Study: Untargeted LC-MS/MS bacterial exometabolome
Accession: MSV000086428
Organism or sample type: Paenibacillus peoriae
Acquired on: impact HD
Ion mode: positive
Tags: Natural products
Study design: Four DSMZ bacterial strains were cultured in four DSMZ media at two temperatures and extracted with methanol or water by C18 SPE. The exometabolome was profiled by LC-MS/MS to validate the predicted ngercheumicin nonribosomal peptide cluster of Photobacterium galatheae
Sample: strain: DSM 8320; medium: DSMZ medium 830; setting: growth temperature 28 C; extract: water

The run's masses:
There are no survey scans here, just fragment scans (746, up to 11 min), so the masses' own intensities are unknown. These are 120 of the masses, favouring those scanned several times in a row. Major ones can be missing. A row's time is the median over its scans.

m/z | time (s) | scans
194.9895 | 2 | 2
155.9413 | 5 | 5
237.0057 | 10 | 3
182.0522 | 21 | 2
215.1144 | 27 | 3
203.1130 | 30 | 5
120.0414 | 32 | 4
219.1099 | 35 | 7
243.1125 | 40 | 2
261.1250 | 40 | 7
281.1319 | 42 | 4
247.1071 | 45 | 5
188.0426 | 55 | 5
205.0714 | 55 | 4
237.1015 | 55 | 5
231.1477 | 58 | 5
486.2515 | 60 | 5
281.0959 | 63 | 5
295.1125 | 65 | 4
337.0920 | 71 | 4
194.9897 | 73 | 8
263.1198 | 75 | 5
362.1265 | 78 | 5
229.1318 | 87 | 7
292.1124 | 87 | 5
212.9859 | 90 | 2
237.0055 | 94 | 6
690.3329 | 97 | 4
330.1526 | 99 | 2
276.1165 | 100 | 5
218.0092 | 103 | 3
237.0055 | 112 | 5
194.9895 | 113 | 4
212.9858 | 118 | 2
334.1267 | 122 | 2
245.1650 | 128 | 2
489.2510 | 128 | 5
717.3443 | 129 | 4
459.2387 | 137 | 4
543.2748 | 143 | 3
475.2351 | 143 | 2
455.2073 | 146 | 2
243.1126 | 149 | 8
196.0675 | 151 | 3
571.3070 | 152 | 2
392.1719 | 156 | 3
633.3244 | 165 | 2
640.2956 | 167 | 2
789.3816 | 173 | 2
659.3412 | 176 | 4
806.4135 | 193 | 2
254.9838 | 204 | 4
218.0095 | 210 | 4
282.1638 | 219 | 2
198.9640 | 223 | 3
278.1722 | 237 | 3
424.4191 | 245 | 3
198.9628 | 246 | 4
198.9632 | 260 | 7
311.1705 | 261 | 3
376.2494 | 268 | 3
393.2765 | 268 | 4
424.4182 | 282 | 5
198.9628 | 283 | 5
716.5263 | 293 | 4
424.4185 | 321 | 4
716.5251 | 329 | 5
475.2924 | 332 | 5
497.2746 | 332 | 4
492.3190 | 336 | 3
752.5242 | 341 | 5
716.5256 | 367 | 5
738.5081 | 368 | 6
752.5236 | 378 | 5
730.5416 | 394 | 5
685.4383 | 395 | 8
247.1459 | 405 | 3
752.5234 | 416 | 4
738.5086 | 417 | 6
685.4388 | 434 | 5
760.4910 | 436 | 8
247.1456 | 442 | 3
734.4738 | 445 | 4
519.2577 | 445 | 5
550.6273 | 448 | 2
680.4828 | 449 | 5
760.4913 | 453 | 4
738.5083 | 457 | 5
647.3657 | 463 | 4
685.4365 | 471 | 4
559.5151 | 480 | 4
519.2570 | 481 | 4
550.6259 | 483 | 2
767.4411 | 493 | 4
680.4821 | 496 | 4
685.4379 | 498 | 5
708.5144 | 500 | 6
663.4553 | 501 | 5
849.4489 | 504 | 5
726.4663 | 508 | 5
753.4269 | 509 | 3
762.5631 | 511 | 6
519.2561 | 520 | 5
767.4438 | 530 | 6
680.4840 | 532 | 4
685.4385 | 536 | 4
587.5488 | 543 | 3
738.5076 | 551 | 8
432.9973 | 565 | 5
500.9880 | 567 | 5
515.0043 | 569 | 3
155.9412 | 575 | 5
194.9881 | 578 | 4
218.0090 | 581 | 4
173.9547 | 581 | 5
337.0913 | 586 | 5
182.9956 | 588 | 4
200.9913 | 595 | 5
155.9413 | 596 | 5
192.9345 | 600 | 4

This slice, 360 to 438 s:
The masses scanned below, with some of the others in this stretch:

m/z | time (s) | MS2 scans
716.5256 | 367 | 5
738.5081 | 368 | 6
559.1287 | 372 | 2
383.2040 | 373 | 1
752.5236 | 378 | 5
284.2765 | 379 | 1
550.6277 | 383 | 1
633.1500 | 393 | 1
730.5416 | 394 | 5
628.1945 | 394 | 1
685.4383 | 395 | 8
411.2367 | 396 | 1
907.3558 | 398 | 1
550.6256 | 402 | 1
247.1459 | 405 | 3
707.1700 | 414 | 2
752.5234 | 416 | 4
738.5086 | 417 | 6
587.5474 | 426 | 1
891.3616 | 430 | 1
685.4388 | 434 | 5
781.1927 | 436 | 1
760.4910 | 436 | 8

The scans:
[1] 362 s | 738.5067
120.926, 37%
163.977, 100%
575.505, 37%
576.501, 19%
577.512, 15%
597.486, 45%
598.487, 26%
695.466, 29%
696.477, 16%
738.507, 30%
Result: The ion is C39H74NNaO8P+. Estimated probability 0.96. Likely class: Glycerophospholipids. This ion alone may not settle the call.
Assigned peaks:
  738.507 = precursor
  695.466 = C37H69NaO8P+
  598.487 = C38H64NO4+

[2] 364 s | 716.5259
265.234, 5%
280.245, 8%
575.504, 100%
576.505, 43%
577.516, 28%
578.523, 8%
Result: Level 3: PE 34:2 | C39H74NO8P | [M+H]+.
Assigned peaks:
  575.504 = C37H67O4+

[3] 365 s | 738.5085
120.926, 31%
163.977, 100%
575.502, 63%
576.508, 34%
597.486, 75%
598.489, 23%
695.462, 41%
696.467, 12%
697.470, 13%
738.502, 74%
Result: Appears at about the same time as scan 2, and the two masses fit one molecule, C39H74NO8P, as [M+H]+ there and [M+Na]+ here. So this ion is probably C39H74NNaO8P+.
Assigned peaks:
  738.502 = precursor
  695.462 = C37H69NaO8P+

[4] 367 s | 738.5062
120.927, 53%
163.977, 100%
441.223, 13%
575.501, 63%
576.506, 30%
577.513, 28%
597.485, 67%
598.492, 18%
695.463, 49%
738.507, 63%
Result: Comes out with scan 2, and together they fit one molecule, C39H74NO8P, as [M+H]+ there and [M+Na]+ here. So this ion is probably C39H74NNaO8P+.
Assigned peaks:
  738.507 = precursor
  695.463 = C37H69NaO8P+

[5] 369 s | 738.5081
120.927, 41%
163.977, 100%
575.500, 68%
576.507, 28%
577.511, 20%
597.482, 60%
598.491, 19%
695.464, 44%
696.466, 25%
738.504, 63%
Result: Comes out with scan 2, and the two masses fit one molecule, C39H74NO8P, as [M+H]+ there and [M+Na]+ here. The ion is then C39H74NNaO8P+.
Assigned peaks:
  738.504 = precursor
  695.464 = C37H69NaO8P+
  597.482 = C37H66NaO4+

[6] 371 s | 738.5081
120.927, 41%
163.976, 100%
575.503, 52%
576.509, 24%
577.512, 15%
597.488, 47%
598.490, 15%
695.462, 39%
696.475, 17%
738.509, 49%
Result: Elutes with scan 2, and the two masses fit one molecule, C39H74NO8P, as [M+H]+ there and [M+Na]+ here. So this ion is probably C39H74NNaO8P+.
Assigned peaks:
  738.509 = precursor
  695.462 = C37H69NaO8P+

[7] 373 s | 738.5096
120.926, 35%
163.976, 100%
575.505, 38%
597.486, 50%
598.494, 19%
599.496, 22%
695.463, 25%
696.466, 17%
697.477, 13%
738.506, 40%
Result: Elutes with scan 2, and the two masses fit one molecule, C39H74NO8P, as [M+H]+ there and [M+Na]+ here. That would make the ion C39H74NNaO8P+.
Assigned peaks:
  738.506 = precursor
  695.463 = C37H69NaO8P+

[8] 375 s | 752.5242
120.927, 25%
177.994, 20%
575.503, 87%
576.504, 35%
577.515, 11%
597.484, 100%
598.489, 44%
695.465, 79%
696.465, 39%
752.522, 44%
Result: Tentative composition C40H76NNaO8P+.
Assigned peaks:
  752.522 = precursor
  695.465 = C37H69NaO8P+

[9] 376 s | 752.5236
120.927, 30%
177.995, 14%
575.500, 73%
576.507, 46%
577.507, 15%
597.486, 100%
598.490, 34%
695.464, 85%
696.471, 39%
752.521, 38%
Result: Tentative composition C40H76NNaO8P+.
Assigned peaks:
  752.521 = precursor
  695.464 = C37H69NaO8P+

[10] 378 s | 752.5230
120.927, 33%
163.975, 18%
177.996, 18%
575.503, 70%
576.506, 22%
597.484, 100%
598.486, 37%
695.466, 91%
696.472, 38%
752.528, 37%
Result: Tentative composition C40H76NNaO8P+.
Assigned peaks:
  752.528 = precursor
  695.466 = C37H69NaO8P+
  163.975 = C3H3NO5P+

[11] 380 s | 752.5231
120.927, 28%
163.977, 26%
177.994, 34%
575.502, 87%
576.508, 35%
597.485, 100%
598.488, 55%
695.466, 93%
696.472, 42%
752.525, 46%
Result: Tentative composition C40H76NNaO8P+.
Assigned peaks:
  752.525 = precursor
  695.466 = C37H69NaO8P+

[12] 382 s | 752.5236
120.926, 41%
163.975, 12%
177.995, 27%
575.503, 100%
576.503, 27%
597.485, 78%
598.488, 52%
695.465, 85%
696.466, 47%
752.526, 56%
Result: Tentative composition C40H76NNaO8P+.
Assigned peaks:
  752.526 = precursor
  695.465 = C37H69NaO8P+
  163.975 = C3H3NO5P+

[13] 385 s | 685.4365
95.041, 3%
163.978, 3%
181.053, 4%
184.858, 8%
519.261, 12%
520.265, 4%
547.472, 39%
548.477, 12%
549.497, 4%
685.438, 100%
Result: Tentative composition C42H63NaO4P+. This ion alone may not settle the call.

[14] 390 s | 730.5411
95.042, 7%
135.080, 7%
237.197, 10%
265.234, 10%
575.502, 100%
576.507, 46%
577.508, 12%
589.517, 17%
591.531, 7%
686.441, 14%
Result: Tentative composition C40H77NO8P+.
Assigned peaks:
  589.517 = C38H69O4+
  575.502 = C37H67O4+
  135.080 = C9H11O+

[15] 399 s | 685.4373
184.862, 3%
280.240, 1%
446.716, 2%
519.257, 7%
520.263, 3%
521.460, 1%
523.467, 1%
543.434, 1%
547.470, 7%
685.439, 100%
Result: The ion is C42H63NaO4P+. This ion alone may not settle the call.

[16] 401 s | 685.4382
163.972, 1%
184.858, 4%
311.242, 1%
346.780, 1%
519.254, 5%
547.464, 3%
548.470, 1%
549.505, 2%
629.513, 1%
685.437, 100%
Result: The ion is C42H63NaO4P+. This ion alone may not settle the call.

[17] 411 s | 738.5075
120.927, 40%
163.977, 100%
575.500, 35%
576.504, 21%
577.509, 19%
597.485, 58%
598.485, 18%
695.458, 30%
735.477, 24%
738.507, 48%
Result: Tentative composition C41H73NO8P+.

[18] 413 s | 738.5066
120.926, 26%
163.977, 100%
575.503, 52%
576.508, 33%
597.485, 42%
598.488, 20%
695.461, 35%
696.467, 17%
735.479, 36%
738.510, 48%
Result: Tentative composition C41H73NO8P+.

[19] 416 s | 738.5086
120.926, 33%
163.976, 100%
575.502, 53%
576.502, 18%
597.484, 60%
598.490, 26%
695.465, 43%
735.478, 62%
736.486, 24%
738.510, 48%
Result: Tentative composition C41H73NO8P+.

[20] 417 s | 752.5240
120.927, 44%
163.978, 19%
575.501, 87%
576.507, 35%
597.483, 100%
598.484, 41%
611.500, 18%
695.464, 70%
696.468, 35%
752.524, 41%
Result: Mass differences fit C2H8NO4P to 611.500. Tentative formulas, best first: C42H75NO8P+ 0.45. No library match.

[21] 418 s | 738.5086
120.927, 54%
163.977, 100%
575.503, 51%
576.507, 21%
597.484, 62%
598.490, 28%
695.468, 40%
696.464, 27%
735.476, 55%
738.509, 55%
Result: Tentative composition C41H73NO8P+.

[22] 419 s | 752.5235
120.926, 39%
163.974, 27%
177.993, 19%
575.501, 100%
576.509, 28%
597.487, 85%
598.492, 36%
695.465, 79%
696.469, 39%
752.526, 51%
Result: Tentative formulas, best first: C40H76NNaO8P+ 0.14. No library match.

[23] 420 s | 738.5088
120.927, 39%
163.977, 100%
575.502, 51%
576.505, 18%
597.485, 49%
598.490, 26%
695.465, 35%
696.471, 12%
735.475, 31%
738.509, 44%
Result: Tentative composition C41H73NO8P+.

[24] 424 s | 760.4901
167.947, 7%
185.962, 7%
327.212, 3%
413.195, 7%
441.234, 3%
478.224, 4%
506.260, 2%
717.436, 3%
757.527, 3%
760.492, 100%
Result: Tentative composition C41H72NNaO8P+.

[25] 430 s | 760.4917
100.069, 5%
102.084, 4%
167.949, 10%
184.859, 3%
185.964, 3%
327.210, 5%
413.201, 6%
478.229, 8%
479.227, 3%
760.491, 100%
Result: Tentative composition C41H72NNaO8P+. This scan alone may not settle the call.

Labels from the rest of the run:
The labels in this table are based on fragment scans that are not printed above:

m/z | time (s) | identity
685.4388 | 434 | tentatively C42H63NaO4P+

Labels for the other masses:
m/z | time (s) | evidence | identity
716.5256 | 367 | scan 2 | PE 34:2, C39H74NO8P [M+H]+
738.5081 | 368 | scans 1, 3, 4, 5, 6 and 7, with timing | probably [M+Na]+ of the molecule that gives 716.5256 (PE 34:2)
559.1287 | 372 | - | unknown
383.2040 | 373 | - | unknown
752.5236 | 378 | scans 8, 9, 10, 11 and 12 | tentatively C40H76NNaO8P+
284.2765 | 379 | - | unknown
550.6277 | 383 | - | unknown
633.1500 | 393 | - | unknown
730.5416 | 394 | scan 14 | tentatively C40H77NO8P+
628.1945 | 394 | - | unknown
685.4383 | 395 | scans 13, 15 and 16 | tentatively C42H63NaO4P+
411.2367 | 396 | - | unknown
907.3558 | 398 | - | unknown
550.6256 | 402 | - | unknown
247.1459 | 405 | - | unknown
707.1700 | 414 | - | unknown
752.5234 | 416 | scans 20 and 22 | unknown
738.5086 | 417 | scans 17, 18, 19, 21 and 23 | tentatively C41H73NO8P+
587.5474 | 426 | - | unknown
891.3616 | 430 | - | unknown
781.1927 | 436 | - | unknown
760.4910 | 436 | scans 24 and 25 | tentatively C41H72NNaO8P+

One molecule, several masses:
- At 367 s, 2 masses probably come from one molecule, PE 34:2 (C39H74NO8P): 716.5256 [M+H]+ and 738.5081 [M+Na]+.